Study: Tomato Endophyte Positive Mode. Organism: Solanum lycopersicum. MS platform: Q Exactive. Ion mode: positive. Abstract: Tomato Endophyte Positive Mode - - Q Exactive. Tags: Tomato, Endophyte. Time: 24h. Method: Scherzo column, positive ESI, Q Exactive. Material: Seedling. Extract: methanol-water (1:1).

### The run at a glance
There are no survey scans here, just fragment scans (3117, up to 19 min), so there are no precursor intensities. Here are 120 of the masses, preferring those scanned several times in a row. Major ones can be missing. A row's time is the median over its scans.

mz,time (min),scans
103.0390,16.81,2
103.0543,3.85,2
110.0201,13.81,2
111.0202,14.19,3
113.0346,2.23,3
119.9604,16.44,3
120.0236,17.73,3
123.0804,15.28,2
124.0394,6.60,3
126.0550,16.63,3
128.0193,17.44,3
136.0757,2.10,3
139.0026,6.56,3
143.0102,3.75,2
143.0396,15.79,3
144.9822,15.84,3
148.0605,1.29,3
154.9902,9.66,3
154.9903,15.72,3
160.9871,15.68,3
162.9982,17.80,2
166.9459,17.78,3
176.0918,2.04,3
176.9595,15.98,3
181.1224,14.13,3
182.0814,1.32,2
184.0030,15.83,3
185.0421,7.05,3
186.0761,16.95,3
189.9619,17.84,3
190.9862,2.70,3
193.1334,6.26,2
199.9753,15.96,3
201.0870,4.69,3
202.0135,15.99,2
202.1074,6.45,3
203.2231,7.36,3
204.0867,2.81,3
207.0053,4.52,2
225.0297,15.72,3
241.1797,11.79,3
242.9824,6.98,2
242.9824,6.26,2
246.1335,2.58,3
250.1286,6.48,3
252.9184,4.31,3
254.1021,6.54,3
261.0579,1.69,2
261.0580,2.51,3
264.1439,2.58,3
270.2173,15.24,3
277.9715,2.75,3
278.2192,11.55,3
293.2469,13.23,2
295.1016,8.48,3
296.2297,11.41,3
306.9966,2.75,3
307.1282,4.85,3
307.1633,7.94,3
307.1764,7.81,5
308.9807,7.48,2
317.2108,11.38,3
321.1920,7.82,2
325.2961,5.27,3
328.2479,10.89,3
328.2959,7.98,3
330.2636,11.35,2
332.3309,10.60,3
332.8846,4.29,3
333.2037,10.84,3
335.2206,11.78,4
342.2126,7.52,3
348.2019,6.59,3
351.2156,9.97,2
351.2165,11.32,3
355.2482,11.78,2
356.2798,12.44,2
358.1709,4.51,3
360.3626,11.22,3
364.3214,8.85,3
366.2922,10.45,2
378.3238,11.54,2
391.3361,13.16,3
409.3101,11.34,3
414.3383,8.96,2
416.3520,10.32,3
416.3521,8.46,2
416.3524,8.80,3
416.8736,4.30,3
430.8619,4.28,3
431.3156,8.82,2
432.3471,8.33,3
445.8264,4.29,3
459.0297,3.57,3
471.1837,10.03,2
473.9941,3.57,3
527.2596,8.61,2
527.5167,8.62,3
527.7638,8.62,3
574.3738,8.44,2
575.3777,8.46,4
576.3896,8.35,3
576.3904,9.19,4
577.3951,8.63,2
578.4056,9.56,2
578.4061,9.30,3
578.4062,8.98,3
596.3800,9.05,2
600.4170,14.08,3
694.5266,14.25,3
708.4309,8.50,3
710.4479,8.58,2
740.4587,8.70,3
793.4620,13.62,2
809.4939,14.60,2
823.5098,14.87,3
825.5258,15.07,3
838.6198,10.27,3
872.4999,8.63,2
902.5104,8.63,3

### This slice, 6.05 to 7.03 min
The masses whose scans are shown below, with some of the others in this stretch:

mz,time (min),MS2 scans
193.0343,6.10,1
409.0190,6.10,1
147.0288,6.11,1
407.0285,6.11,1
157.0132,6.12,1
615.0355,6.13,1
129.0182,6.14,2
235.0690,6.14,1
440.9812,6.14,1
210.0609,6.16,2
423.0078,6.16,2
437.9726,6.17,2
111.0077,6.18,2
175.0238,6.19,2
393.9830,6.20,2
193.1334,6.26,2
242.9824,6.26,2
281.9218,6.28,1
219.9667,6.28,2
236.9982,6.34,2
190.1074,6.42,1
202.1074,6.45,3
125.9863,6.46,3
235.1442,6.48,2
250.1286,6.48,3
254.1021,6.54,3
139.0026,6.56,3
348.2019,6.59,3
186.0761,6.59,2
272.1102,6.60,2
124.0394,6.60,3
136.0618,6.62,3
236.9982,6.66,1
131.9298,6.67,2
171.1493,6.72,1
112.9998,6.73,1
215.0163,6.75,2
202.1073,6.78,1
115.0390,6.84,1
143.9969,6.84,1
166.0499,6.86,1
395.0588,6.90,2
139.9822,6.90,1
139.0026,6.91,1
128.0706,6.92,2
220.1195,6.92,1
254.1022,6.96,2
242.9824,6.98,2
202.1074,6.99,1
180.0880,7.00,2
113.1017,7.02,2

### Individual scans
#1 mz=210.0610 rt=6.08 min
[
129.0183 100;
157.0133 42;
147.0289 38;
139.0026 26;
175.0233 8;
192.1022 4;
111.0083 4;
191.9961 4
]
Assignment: Putatively Citric acid (C6H8O7, [M+NH4]+): O=C(O)CC(O)(CC(=O)O)C(=O)O. (Organic acids and derivatives / Carboxylic acids and derivatives)

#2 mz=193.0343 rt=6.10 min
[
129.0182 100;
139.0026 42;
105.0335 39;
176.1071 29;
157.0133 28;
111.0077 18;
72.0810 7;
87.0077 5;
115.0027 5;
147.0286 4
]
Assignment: Appears at about the same time as scan 1, and the two masses fit one molecule, C6H8O7, as [M+NH4]+ there and [M+H]+ here. [M+H]+ of C6H8O7, probably Citric acid, O=C(O)CC(O)(CC(=O)O)C(=O)O. (p = 0.87). Likely class: Carboxylic acids and derivatives.
Candidates for C6H8O7 [M+H]+, with the chance of each: Citric acid, O=C(O)CC(O)(CC(=O)O)C(=O)O: 87% | other: 13%

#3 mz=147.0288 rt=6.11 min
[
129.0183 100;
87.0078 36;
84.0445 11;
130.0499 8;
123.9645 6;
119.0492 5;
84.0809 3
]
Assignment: Ion formula C5H7O5+; adduct and structure open. Possibly formed in the source. (p = 1.00)

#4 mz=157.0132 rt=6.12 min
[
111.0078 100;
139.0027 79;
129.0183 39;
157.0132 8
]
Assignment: Comes out with scan 1, and together they fit one molecule, C6H8O7, as [M+NH4]+ there and [M+H-2H2O]+ here. The ion is then C6H5O5+.

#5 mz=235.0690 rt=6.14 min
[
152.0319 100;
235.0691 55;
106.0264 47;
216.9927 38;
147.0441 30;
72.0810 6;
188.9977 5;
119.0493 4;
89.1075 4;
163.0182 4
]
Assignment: Likely formula C9H12N2O4 ([M+Na]+, ion C9H12N2NaO4+). (p = 0.71) Likely class: Carboxylic acids and derivatives.

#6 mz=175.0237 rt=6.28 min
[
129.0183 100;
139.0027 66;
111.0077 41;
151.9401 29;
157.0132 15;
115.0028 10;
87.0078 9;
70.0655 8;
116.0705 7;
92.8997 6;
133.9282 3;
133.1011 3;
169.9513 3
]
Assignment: Appears at about the same time as scan 1, and the two masses fit one molecule, C6H8O7, as [M+NH4]+ there and [M+H-H2O]+ here. So this ion is probably C6H7O6+.

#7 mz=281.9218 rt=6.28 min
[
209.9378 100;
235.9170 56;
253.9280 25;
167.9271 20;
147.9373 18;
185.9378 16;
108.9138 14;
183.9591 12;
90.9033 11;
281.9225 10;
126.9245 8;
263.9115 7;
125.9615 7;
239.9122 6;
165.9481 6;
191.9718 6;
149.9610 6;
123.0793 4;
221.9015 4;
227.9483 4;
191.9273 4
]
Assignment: Likely inorganic or metal-containing ion. (p = 0.80)

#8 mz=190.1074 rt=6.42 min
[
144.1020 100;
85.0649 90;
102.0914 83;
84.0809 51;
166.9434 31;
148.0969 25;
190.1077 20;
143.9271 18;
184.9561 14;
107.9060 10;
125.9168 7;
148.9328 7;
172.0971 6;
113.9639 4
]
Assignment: Ion formula C8H16NO4+; adduct and structure open. (p = 1.00)

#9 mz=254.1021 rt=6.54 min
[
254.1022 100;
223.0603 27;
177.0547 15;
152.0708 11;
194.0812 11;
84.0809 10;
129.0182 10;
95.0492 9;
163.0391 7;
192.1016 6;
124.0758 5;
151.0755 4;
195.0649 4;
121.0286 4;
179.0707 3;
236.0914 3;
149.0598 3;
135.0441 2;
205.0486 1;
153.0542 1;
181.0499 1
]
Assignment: Likely formula C12H15NO5 ([M+H]+, ion C12H16NO5+). (p = 0.93)

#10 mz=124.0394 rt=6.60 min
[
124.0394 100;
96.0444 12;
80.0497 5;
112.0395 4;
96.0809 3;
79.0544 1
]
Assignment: Likely formula C6H5NO2 ([M+H]+, ion C6H6NO2+). (p = 0.79)

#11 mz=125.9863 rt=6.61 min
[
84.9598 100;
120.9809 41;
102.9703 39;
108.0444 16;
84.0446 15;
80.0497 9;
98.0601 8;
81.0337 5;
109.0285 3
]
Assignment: Probably not a sample metabolite as such: calcium adduct ion, CaC3H4NO2+. (p = 0.65)

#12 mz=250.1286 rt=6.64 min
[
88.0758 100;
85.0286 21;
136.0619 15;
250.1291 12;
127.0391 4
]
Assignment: Best ion formula, uncertain: C11H16N5O2+. A better scan would help confirm this. (p = 0.75).
Candidates for C11H15N5O2 [M+H]+, with the chance of each: Nc1ncnc2c1ncn2C1CC(CO)C1CO: 17% | 2-(6-aminopurin-9-yl)-5-(hydroxymethyl)cyclopentan-1-ol, Nc1ncnc2c1ncn2C1CCC(CO)C1O: 6% | 4-(6-aminopurin-9-yl)-2-(hydroxymethyl)cyclopentan-1-ol, Nc1ncnc2c1ncn2C1CC(O)C(CO)C1: 5% | 3-(6-aminopurin-9-yl)-5-methylcyclopentane-1,2-diol, CC1CC(n2cnc3c(N)ncnc32)C(O)C1O: 3% | other: 69%

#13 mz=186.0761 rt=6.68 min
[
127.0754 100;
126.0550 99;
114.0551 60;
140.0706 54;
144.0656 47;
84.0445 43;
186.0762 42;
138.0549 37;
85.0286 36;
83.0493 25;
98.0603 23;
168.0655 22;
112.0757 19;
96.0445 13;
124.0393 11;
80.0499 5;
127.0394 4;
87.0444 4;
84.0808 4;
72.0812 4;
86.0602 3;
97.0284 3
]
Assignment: Likely formula C8H15NO6 ([M+H-2H2O]+, ion C8H12NO4+). (p = 0.85).
Candidates for C8H15NO6 [M+H-2H2O]+, with the chance of each: N-acetylglucosamine, CC(=O)NC1C(O)OC(CO)C(O)C1O: 11% | N-Acetyl-D-Mannosamine, CC(=O)NC(C=O)C(O)C(O)C(O)CO: 11% | other: 78%

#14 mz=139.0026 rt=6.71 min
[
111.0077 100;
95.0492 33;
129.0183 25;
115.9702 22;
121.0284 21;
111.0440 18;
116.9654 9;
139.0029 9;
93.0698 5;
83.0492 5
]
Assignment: Ion formula C6H3O4+; adduct and structure open.

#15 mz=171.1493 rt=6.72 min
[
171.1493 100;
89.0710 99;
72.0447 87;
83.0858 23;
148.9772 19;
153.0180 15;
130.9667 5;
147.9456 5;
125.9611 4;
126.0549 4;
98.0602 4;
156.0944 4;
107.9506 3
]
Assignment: Tentatively 3-Cyclohexyl-1,1-dimethylurea, CN(C)C(=O)NC1CCCCC1 (C9H18N2O, [M+H]+). A better scan would help confirm this. (p = 0.58).
Candidates for C9H18N2O [M+H]+, with the chance of each: 3-Cyclohexyl-1,1-dimethylurea, CN(C)C(=O)NC1CCCCC1: 58% | other: 42%

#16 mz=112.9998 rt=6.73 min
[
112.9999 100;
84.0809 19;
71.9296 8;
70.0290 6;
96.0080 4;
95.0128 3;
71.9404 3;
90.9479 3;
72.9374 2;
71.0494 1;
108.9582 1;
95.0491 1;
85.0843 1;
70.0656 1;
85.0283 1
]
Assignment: Unassigned.

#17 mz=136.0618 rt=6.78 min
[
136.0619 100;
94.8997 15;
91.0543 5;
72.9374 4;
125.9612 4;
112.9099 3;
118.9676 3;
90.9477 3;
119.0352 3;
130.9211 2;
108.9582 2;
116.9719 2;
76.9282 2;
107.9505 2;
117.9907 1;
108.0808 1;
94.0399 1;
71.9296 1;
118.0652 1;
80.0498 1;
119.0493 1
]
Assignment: Ion formula C5H6N5+; adduct and structure open.

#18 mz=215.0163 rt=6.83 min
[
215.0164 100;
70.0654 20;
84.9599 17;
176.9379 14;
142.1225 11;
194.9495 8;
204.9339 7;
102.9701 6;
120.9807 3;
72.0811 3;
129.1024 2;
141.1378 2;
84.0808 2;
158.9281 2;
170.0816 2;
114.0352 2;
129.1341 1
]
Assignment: Likely inorganic or metal-containing ion. A better scan would help confirm this. (p = 0.78)

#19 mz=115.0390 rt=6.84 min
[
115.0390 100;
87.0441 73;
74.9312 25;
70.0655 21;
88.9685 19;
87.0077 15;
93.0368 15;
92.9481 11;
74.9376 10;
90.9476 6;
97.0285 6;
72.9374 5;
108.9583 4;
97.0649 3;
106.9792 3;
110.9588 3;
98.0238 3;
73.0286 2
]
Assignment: Precursor loses CO to 87.0441, C2H4 to 87.0077. Small ions: 97.0285 C5H5O2+, 87.0441 C4H7O2+, 87.0077 C3H3O3+.

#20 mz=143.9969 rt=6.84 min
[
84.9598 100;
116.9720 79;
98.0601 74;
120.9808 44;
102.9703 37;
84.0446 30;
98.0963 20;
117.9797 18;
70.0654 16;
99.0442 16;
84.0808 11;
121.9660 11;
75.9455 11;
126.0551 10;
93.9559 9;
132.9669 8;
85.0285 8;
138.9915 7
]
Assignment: Unknown.

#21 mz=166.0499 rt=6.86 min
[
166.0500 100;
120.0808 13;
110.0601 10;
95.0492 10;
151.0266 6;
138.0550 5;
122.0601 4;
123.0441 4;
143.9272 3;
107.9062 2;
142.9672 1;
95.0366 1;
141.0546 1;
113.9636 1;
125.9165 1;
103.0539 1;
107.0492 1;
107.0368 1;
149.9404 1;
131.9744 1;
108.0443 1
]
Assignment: Likely formula C8H7NO3 ([M+H]+, ion C8H8NO3+). (p = 0.86).
Candidates for C8H7NO3 [M+H]+, with the chance of each: Coixol, COc1ccc2nc(O)oc2c1: 27% | 5-methoxy-3H-1,3-benzoxazol-2-one, COc1ccc2oc(=O)[nH]c2c1: 11% | other: 62%

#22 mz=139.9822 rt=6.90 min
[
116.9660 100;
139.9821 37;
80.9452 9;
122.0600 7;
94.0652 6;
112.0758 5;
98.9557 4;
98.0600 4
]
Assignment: Likely inorganic or metal-containing ion. (p = 0.80)

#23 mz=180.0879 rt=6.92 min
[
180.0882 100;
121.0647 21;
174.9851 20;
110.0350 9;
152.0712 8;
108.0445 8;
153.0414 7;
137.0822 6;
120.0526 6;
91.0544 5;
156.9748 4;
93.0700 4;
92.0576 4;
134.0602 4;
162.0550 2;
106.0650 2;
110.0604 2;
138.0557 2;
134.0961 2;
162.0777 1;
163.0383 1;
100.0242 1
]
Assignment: Likely formula C7H9N5O ([M+H]+, ion C7H10N5O+).

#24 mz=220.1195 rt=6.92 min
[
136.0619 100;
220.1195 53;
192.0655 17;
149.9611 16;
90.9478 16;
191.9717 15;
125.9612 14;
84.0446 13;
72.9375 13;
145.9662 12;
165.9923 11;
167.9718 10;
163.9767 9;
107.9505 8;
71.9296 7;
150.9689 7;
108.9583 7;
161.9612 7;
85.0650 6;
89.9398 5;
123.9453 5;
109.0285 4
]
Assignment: [M+H]+ of C10H13N5O; probably Zeatin, CC(=CCNc1nc[nH]c2ncnc1-2)CO or a near isomer.

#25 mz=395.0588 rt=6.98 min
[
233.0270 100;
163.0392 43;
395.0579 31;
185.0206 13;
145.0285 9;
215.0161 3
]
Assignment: [M+Na]+ of C15H16O11; a weak lead is 2-O-caffeoylglucaric acid, O=C(C=Cc1ccc(O)c(O)c1)OC(C(=O)O)C(O)C(O)C(O)C(=O)O or something close to it. (p = 0.53). Likely class: Organooxygen compounds.
Candidates for C15H16O11 [M+Na]+, with the chance of each: 2-O-caffeoylglucaric acid, O=C(C=Cc1ccc(O)c(O)c1)OC(C(=O)O)C(O)C(O)C(O)C(=O)O: 40% | O=C(C=Cc1ccc(O)c(O)c1)OC(=O)C(O)C(O)C(O)C(O)C(=O)O: 4% | other: 56%

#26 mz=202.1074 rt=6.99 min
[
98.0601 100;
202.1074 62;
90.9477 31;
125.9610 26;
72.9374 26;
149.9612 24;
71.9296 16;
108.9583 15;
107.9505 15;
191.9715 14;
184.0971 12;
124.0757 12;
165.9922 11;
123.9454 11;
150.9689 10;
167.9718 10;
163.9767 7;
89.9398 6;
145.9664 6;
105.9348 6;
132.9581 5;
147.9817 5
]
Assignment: Ion formula C9H16NO4+; adduct and structure open. Much of the strong signal is not assigned to this ion.

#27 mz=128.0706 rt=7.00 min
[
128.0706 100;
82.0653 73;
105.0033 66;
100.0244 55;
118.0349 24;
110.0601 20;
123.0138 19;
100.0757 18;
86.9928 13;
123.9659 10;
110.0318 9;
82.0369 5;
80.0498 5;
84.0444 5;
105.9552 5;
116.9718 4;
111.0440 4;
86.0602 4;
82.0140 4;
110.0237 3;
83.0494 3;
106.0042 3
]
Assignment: Ion formula C6H10NO2+; adduct and structure open.

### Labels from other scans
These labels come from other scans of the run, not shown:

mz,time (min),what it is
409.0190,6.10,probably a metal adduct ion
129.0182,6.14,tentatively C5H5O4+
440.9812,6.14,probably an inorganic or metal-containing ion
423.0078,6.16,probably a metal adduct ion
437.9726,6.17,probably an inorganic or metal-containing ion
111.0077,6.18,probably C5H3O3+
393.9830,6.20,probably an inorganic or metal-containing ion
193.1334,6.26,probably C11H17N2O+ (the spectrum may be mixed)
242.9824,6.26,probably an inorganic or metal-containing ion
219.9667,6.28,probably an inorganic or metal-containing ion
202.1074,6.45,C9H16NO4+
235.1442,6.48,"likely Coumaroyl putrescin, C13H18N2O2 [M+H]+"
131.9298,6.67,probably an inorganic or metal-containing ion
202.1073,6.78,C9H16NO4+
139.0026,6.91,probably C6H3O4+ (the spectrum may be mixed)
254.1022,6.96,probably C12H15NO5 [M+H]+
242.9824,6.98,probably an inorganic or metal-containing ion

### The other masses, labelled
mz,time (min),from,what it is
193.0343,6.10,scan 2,"likely Citric acid, C6H8O7 [M+H]+"
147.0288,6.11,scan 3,C5H7O5+
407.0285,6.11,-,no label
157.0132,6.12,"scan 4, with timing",probably [M+H-2H2O]+ of the molecule that gives 193.0343 (likely Citric acid)
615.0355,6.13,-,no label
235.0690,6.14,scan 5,probably C9H12N2O4 [M+Na]+
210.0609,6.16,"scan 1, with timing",probably [M+NH4]+ of the molecule that gives 193.0343 (likely Citric acid)
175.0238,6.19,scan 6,C6H7O6+
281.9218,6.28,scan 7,probably an inorganic or metal-containing ion
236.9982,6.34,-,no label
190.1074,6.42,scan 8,C8H16NO4+
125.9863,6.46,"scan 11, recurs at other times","probably a calcium adduct ion (perhaps background, or a peak's tail)"
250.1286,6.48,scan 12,tentatively C11H16N5O2+
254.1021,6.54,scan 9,probably C12H15NO5 [M+H]+
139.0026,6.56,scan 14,probably C6H3O4+
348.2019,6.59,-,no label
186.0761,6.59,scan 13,probably C8H15NO6 [M+H-2H2O]+
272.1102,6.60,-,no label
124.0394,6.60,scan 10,probably C6H5NO2 [M+H]+
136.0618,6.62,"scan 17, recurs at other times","probably C5H6N5+ (perhaps background, or a peak's tail)"
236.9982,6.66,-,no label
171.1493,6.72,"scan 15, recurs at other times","tentatively 3-Cyclohexyl-1,1-dimethylurea, C9H18N2O [M+H]+ (perhaps background, or a peak's tail)"
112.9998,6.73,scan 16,no label
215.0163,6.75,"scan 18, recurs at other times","probably an inorganic or metal-containing ion (perhaps background, or a peak's tail)"
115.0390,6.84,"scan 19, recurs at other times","no label (perhaps background, or a peak's tail)"
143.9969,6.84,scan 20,no label
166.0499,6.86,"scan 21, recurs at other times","probably C8H7NO3 [M+H]+ (perhaps background, or a peak's tail)"
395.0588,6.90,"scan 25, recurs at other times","tentatively 2-O-caffeoylglucaric acid or an isomer, C15H16O11 [M+Na]+ (perhaps background, or a peak's tail)"
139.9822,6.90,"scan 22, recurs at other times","probably an inorganic or metal-containing ion (perhaps background, or a peak's tail)"
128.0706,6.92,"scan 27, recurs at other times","probably C6H10NO2+ (perhaps background, or a peak's tail)"
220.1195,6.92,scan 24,"likely Zeatin or an isomer, C10H13N5O [M+H]+"
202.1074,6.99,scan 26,probably C9H16NO4+ (the spectrum may be mixed)
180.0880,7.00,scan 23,probably C7H9N5O [M+H]+
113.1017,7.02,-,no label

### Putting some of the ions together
- At 6.10 min, 3 masses probably come from one molecule, likely Citric acid (C6H8O7): 193.0343 [M+H]+, 210.0609 [M+NH4]+ and 157.0132 [M+H-2H2O]+.